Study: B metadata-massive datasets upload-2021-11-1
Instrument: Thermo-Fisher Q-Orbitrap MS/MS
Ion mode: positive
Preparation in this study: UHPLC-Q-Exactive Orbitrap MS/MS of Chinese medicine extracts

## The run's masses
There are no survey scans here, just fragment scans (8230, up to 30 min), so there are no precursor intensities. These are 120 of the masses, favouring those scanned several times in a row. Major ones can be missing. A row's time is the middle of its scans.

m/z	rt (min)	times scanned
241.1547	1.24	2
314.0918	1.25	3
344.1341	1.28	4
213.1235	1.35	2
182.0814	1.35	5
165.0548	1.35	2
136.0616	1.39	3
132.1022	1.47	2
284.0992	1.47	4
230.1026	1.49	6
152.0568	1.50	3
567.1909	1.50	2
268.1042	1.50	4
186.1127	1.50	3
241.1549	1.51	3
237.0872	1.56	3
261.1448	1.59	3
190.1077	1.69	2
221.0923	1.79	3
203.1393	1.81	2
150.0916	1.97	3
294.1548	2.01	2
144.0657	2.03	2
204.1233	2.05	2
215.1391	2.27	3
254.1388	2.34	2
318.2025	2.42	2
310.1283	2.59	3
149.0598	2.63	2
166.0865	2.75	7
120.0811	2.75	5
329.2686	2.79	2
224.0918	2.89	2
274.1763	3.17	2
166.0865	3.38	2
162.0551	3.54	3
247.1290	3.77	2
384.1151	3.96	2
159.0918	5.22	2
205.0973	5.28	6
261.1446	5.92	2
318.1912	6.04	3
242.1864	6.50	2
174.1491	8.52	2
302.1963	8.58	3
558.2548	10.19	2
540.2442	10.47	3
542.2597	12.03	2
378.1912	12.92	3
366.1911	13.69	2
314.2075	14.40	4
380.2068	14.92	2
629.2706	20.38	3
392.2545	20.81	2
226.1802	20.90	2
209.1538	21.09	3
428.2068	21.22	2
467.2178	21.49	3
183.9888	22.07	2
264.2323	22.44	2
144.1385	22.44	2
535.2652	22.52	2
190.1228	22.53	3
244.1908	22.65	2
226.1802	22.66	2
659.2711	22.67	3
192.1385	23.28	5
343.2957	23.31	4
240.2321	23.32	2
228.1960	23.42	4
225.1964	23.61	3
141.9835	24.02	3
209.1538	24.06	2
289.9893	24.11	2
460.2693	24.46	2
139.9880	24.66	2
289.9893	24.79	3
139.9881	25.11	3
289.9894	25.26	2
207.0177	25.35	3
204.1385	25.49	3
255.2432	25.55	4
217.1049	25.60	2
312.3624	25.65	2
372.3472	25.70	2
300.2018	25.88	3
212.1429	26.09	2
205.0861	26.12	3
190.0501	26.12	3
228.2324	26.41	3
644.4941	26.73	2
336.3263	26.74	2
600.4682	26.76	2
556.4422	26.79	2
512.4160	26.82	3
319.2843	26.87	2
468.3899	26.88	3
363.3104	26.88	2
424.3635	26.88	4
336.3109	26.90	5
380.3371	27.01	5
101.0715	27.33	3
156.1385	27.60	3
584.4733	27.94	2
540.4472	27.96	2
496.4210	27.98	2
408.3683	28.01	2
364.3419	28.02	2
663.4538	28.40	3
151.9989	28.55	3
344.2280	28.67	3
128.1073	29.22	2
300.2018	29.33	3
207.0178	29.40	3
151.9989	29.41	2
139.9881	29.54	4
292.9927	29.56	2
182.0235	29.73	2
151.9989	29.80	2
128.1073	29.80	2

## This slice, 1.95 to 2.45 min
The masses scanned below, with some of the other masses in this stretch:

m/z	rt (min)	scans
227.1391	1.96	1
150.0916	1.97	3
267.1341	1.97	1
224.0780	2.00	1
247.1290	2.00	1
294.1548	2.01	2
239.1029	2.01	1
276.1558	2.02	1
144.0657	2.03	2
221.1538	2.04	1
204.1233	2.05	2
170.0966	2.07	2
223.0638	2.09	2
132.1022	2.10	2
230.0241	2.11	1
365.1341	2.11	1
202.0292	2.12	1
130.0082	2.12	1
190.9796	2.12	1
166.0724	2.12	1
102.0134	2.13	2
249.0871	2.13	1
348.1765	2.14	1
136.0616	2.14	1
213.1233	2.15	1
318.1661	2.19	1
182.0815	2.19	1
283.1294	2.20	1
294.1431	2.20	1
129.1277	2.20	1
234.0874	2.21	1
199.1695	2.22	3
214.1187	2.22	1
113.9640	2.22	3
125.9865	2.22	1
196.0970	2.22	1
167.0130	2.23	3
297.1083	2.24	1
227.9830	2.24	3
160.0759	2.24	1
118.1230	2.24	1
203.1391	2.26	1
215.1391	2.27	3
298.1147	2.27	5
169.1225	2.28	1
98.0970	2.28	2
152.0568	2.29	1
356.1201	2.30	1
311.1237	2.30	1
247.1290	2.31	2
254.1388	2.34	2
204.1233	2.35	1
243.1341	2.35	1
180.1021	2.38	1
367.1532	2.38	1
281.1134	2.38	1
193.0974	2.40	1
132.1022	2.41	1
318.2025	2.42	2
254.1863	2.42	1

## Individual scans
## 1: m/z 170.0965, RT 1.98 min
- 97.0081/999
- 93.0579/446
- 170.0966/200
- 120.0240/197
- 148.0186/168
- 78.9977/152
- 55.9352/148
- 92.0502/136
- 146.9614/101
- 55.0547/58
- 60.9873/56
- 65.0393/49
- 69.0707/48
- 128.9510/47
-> The ion is C12H12N+.

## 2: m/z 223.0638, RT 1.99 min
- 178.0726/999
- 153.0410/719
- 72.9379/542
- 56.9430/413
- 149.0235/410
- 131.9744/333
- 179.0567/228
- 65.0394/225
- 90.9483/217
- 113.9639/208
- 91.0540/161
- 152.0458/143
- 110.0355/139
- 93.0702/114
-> Likely iron adduct ion: FeC8H15N4+.

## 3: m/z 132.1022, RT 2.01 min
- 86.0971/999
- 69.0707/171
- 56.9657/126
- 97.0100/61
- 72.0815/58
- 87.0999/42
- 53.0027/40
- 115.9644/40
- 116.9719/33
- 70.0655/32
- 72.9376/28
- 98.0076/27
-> The ion is C6H14NO2+. Possibly formed in the source.
Annotated peaks:
53.0027 C3HO+
69.0707 C5H9+ (loss of CH5NO2)
72.0815 C4H10N+ (loss of C2H4O2)
86.0971 C5H12N+ (loss of CH2O2)

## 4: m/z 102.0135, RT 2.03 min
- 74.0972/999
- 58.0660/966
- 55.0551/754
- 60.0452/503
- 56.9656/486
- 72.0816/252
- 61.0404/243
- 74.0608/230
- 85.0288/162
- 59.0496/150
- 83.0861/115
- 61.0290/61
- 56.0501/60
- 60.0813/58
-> No formula scored well. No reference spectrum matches.

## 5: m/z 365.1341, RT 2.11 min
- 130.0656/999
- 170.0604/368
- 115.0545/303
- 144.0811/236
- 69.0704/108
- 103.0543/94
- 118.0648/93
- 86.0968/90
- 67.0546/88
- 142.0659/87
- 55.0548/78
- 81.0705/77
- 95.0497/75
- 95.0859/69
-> Tentative formulas, best first: C17H21N2O7+, score 0.59. The first would be C17H20N2O7 as [M+H]+. If C17H21N2O7+: assigned product ions: 170.0604 C11H8NO+, 144.0811 C10H10N+, 142.0659 C10H8N+, 130.0656 C9H8N+, 118.0648 C8H8N+, 115.0545 C9H7+, 103.0543 C8H7+, 95.0859 C7H11+, 95.0497 C6H7O+, 86.0968 C5H12N+, 81.0705 C6H9+, 69.0704 C5H9+, 67.0546 C5H7+, 55.0548 C4H7+. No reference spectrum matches.

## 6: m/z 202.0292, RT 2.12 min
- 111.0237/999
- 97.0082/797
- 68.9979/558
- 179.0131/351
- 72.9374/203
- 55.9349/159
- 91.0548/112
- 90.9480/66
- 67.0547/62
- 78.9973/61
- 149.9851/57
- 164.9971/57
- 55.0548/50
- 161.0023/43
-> Small ions: 67.0547 C5H7+, 55.0548 C4H7+. No formula scored well. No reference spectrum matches.

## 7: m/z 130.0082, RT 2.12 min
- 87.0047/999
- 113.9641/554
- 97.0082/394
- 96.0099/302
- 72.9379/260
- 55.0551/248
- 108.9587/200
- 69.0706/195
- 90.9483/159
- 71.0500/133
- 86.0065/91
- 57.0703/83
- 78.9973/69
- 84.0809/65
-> No formula scored well. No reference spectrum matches.

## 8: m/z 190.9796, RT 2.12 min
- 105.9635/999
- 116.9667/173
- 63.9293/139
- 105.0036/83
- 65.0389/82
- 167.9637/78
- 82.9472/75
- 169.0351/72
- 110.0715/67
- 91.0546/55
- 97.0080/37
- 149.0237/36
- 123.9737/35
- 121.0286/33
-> Likely calcium adduct ion: CaC3H7N2O3S+.

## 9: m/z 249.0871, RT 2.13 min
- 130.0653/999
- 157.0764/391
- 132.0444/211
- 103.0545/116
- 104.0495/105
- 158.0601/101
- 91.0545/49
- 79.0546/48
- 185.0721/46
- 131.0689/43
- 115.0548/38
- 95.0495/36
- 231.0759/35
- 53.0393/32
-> Likely formula C12H12N2O4 ([M+H]+, ion C12H13N2O4+).
Annotated peaks:
79.0546 C6H7+
91.0545 C7H7+
103.0545 C8H7+
104.0495 C7H6N+
130.0653 C9H8N+
132.0444 C8H6NO+
157.0764 C10H9N2+ (loss of C2H4O4)
158.0601 C10H8NO+ (loss of C2H5NO3)
185.0721 C11H9N2O+ (loss of CH2O2 + H2O)

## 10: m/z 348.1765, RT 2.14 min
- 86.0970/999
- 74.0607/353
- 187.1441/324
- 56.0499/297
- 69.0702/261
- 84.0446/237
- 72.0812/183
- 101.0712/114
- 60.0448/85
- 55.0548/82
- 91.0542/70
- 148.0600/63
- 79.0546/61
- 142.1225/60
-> Likely formula C14H25N3O7 ([M+H]+, ion C14H26N3O7+).
Annotated peaks:
55.0548 C4H7+
56.0499 C3H6N+
60.0448 C2H6NO+
69.0702 C5H9+
72.0812 C4H10N+
74.0607 C3H8NO+
79.0546 C6H7+
84.0446 C4H6NO+
86.0970 C5H12N+
91.0542 C7H7+
101.0712 C4H9N2O+
142.1225 C8H16NO+
148.0600 C5H10NO4+
187.1441 C9H19N2O2+

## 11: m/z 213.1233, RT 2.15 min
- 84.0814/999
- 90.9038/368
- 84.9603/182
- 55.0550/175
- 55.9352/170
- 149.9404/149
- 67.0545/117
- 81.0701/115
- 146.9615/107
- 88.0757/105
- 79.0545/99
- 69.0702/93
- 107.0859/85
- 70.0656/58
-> Best ion formula, uncertain: C10H17N2O3+.
Annotated peaks:
55.0550 C4H7+
67.0545 C5H7+
69.0702 C5H9+
70.0656 C4H8N+
79.0545 C6H7+
81.0701 C6H9+
84.0814 C5H10N+
88.0757 C4H10NO+
107.0859 C8H11+

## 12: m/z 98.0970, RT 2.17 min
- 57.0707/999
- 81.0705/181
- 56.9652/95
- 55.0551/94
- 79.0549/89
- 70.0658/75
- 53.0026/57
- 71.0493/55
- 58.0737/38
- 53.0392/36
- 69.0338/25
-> The ion is C6H12N+.
Annotated peaks:
55.0551 C4H7+ (loss of C2H5N)
57.0707 C4H9+ (loss of C2H3N)
70.0658 C4H8N+ (loss of C2H4)
81.0705 C6H9+ (loss of NH3)

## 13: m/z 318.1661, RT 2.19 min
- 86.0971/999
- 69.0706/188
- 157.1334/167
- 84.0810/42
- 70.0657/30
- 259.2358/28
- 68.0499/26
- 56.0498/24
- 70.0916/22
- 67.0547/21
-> Likely formula C13H23N3O6 ([M+H]+, ion C13H24N3O6+).
Annotated peaks:
69.0706 C5H9+
84.0810 C5H10N+
86.0971 C5H12N+
157.1334 C8H17N2O+
Ranked candidates for C13H23N3O6 [M+H]+:
gamma-Glu-Leu-Gly, CC(C)CC(NC(=O)CCC(N)C(=O)O)C(=O)NCC(=O)O, p=16%
something else, p=84%

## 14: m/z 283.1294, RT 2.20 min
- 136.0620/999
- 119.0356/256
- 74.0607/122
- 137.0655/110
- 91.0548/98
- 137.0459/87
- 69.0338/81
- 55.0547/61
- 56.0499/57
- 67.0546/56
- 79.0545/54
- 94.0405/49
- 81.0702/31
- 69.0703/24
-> Small ions: 137.0459 C5H5N4O+, 136.0620 C5H6N5+, 119.0356 C5H3N4+, 91.0548 C7H7+, 79.0545 C6H7+, 74.0607 C3H8NO+, 69.0338 C4H5O+, 67.0546 C5H7+, 56.0499 C3H6N+, 55.0547 C4H7+. Commonly read as 136.0620 (protonated adenine), though other structures fit. No formula scored well. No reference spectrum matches.

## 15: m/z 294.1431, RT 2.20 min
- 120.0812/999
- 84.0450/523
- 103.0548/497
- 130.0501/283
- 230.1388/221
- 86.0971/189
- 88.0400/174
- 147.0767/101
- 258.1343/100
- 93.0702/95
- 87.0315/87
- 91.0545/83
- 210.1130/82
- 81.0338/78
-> Small ions: 147.0767 C5H11N2O3+, 130.0501 C5H8NO3+, 120.0812 C8H10N+, 93.0702 C7H9+, 91.0545 C7H7+, 88.0400 C3H6NO2+, 86.0971 C5H12N+, 84.0450 C4H6NO+, 81.0338 C5H5O+. Commonly read as 120.0812 (phenylalanine immonium), 86.0971 (leucine or isoleucine immonium), 84.0450 (glutamate or glutamine fragment), though other structures fit. No formula scored well. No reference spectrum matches.

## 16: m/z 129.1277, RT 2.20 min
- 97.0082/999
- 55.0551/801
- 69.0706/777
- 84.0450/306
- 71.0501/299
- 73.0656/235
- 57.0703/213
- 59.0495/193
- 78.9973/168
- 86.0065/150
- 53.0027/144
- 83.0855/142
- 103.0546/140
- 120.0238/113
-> Likely formula C8H16O ([M+H]+, ion C8H17O+). Class: Organooxygen compounds.
Annotated peaks:
55.0551 C4H7+ (loss of C4H10O)
57.0703 C4H9+ (loss of C4H8O)
59.0495 C3H7O+ (loss of C5H10)
69.0706 C5H9+ (loss of C3H8O)
71.0501 C4H7O+ (loss of C4H10)
73.0656 C4H9O+ (loss of C4H8)
83.0855 C6H11+ (loss of C2H6O)
Ranked candidates for C8H16O [M+H]+:
CC(C)=CCCC(C)O, p=15%
2-Ethylhexanal, CCCCC(C=O)CC, p=11%
1-Octen-3-ol, C=CC(O)CCCCC, p=11%
3,5-dimethylhex-1-en-3-ol, C=CC(C)(O)CC(C)C, p=5%
something else, p=58%

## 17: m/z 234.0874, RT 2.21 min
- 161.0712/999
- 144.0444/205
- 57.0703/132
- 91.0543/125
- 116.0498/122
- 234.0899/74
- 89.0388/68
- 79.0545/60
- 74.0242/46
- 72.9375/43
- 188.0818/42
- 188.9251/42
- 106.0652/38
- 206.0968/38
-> Best ion formula, uncertain: C11H12N3O3+.
Annotated peaks:
74.0242 C2H4NO2+
79.0545 C6H7+
89.0388 C7H5+
91.0543 C7H7+
116.0498 C8H6N+
144.0444 C9H6NO+ (loss of C2H6N2O2)
161.0712 C9H9N2O+ (loss of C2H3NO2)
188.0818 C10H10N3O+ (loss of CH2O2)
234.0899 C11H12N3O3+ precursor

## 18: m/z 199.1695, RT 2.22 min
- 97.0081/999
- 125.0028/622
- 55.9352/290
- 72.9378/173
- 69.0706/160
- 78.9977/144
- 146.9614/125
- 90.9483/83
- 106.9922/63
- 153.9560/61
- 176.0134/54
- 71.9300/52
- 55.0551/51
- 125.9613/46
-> Best ion formula, uncertain: C12H23O2+. This ion alone may not settle the call. Much of the strong signal is not assigned to this ion.

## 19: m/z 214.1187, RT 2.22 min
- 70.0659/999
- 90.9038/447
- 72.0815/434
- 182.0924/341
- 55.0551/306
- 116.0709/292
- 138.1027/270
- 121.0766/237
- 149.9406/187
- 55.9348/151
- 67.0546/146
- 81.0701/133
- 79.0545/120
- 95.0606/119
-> Best ion formula, uncertain: C9H16N3O3+.
Annotated peaks:
55.0551 C4H7+
67.0546 C5H7+
70.0659 C4H8N+
72.0815 C4H10N+
79.0545 C6H7+
81.0701 C6H9+
95.0606 C5H7N2+
116.0709 C5H10NO2+ (loss of C4H6N2O)
121.0766 C7H9N2+ (loss of C2H7NO3)
138.1027 C7H12N3+ (loss of C2H4O3)
182.0924 C8H12N3O2+ (loss of CH4O)

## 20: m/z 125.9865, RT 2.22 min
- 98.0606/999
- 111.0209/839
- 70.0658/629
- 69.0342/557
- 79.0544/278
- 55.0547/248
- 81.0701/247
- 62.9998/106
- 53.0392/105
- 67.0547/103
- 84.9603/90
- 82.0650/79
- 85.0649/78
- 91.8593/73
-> No formula scored well. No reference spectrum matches.

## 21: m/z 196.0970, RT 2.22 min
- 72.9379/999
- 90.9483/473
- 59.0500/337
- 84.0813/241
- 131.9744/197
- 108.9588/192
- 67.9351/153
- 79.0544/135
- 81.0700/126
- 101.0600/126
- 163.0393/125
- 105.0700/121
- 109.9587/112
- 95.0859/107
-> Best ion formula, uncertain: C10H14NO3+. This ion alone may not settle the call. Much of the strong signal is not assigned to this ion.

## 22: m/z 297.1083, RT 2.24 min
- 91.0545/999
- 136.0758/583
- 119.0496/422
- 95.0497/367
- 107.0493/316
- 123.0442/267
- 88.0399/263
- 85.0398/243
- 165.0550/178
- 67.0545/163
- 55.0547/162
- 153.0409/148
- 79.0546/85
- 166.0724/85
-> Tentatively Tyrosyl-Aspartate, NC(Cc1ccc(O)cc1)C(=O)NC(CC(=O)O)C(=O)O or a related isomer (C13H16N2O6, [M+H]+). Class: Carboxylic acids and derivatives.
Annotated peaks:
55.0547 C4H7+
67.0545 C5H7+
79.0546 C6H7+
85.0398 C3H5N2O+
88.0399 C3H6NO2+
91.0545 C7H7+
95.0497 C6H7O+
107.0493 C7H7O+
119.0496 C8H7O+
123.0442 C7H7O2+
136.0758 C8H10NO+
165.0550 C9H9O3+
166.0724 C5H12NO5+
Ranked candidates for C13H16N2O6 [M+H]+:
Tyrosyl-Aspartate, NC(Cc1ccc(O)cc1)C(=O)NC(CC(=O)O)C(=O)O, p=25%
something else, p=75%

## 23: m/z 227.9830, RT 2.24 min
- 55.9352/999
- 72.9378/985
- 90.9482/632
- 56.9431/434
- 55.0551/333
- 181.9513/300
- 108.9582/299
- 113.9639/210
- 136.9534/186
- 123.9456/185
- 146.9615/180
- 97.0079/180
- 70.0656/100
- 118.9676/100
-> Likely inorganic or metal-containing ion.

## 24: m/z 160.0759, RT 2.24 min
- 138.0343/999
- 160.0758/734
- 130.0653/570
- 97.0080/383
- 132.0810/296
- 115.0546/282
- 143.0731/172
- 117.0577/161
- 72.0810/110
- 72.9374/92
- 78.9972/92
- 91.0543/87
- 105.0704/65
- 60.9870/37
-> The ion is C10H10NO+.

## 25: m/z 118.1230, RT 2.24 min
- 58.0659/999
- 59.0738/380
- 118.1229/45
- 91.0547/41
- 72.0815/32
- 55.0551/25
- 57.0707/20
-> Likely formula C6H15NO ([M+H]+, ion C6H16NO+).
Annotated peaks:
58.0659 C3H8N+ (loss of C3H8O)
118.1229 C6H16NO+ precursor
Ranked candidates for C6H16NO [M]+:
2-methylcholine, CC(O)C[N+](C)(C)C, p=12%
3-hydroxypropyl(trimethyl)azanium, C[N+](C)(C)CCCO, p=4%
something else, p=84%

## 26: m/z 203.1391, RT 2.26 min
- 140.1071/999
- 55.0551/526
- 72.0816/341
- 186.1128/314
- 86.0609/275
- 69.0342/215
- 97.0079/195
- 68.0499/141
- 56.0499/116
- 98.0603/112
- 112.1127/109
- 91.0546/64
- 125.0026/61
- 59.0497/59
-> The ion is C9H19N2O3+.
Annotated peaks:
55.0551 C4H7+
56.0499 C3H6N+
59.0497 C3H7O+
68.0499 C4H6N+
69.0342 C4H5O+
72.0816 C4H10N+
86.0609 C4H8NO+
91.0546 C7H7+
98.0603 C5H8NO+
112.1127 C7H14N+ (loss of C2H5NO3)
140.1071 C8H14NO+ (loss of CH5NO2)
186.1128 C9H16NO3+ (loss of NH3)

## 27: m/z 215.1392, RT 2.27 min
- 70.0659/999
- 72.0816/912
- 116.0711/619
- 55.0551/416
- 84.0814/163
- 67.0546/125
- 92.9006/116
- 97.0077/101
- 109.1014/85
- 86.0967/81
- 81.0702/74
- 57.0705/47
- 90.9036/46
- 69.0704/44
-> Tentatively Valylproline, CC(C)C(N)C(=O)N1CCCC1C(=O)O or a related isomer (C10H18N2O3, [M+H]+).
Annotated peaks:
55.0551 C4H7+
57.0705 C4H9+
67.0546 C5H7+
69.0704 C5H9+
70.0659 C4H8N+
72.0816 C4H10N+
81.0702 C6H9+
84.0814 C5H10N+
86.0967 C5H12N+
109.1014 C8H13+
116.0711 C5H10NO2+ (loss of C5H9NO)

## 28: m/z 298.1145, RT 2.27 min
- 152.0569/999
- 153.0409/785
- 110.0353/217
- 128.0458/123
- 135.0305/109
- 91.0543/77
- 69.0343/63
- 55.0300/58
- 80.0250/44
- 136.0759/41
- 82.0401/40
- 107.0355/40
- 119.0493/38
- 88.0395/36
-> The ion is C11H16N5O5+.
Annotated peaks:
55.0300 C2H3N2+
69.0343 C4H5O+
80.0250 C3H2N3+
82.0401 C3H4N3+
91.0543 C7H7+
107.0355 C4H3N4+
110.0353 C4H4N3O+
128.0458 C4H6N3O2+
135.0305 C5H3N4O+
136.0759 C8H10NO+
152.0569 C5H6N5O+
153.0409 C5H5N4O2+

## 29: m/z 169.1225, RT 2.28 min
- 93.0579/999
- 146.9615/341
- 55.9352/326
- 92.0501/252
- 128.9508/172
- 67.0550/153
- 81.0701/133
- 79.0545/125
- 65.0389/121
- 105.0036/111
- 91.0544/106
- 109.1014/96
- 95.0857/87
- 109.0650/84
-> Likely formula C10H16O2 ([M+H]+, ion C10H17O2+). Much of the strong signal is not assigned to this ion.

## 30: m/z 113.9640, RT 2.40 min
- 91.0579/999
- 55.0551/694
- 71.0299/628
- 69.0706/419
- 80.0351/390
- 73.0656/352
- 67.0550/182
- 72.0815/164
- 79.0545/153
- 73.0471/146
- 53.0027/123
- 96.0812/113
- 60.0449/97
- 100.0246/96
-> No formula scored well. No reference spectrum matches.

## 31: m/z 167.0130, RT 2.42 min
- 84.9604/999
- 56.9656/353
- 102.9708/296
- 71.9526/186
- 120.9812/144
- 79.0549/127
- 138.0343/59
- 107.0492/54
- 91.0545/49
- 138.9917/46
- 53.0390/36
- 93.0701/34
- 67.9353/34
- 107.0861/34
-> Likely calcium adduct ion: CaC5H7N2O2+.

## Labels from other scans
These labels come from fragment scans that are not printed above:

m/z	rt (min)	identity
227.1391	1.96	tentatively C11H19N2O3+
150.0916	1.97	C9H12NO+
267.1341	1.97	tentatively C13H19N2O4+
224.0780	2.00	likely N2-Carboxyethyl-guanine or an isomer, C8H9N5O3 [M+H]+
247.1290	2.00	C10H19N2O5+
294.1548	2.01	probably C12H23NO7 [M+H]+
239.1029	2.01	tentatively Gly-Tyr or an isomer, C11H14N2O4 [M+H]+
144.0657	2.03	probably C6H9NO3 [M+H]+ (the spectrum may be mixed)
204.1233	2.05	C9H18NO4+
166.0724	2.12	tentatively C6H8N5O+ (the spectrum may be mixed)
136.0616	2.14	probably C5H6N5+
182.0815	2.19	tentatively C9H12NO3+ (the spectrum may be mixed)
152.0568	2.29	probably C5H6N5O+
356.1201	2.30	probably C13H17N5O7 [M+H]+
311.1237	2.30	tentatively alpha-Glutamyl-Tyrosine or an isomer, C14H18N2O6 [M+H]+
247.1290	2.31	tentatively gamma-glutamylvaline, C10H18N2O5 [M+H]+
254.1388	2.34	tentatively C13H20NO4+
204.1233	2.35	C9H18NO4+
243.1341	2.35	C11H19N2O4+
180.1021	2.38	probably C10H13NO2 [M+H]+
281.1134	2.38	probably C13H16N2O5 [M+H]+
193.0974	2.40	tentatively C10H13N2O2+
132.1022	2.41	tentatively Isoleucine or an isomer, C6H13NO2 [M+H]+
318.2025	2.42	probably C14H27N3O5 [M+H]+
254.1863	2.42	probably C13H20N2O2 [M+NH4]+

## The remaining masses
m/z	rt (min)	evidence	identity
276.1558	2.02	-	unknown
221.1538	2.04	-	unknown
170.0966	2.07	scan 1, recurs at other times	probably C12H12N+ (perhaps background, or a peak's tail)
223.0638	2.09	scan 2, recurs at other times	probably an iron adduct ion (perhaps background, or a peak's tail)
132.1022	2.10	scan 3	C6H14NO2+
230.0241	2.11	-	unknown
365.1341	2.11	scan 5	unknown
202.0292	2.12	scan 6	unknown
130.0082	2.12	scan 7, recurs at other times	unknown (perhaps background, or a peak's tail)
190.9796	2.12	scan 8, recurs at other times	probably a calcium adduct ion (perhaps background, or a peak's tail)
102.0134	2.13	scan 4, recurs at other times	unknown (perhaps background, or a peak's tail)
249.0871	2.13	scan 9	probably C12H12N2O4 [M+H]+
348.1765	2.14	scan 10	probably C14H25N3O7 [M+H]+
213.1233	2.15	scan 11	tentatively C10H17N2O3+
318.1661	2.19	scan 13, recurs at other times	probably C13H23N3O6 [M+H]+ (perhaps background, or a peak's tail)
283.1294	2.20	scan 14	unknown
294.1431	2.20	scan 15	unknown
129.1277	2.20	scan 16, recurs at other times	probably C8H16O [M+H]+ (perhaps background, or a peak's tail)
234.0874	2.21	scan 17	tentatively C11H12N3O3+
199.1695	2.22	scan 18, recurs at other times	tentatively C12H23O2+ (the spectrum may be mixed) (perhaps background, or a peak's tail)
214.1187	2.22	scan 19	tentatively C9H16N3O3+
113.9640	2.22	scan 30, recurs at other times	unknown (perhaps background, or a peak's tail)
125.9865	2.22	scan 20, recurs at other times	unknown (perhaps background, or a peak's tail)
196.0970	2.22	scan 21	tentatively C10H14NO3+ (the spectrum may be mixed)
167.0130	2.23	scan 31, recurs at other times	probably a calcium adduct ion (perhaps background, or a peak's tail)
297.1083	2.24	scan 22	tentatively Tyrosyl-Aspartate or an isomer, C13H16N2O6 [M+H]+
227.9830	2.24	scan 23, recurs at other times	probably an inorganic or metal-containing ion (perhaps background, or a peak's tail)
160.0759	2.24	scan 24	probably C10H10NO+
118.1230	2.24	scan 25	probably C6H15NO [M+H]+
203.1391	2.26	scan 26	C9H19N2O3+
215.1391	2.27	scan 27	tentatively Valylproline or an isomer, C10H18N2O3 [M+H]+
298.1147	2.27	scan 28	C11H16N5O5+
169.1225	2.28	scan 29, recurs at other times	probably C10H16O2 [M+H]+ (the spectrum may be mixed) (perhaps background, or a peak's tail)
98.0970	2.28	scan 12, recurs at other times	C6H12N+ (perhaps background, or a peak's tail)
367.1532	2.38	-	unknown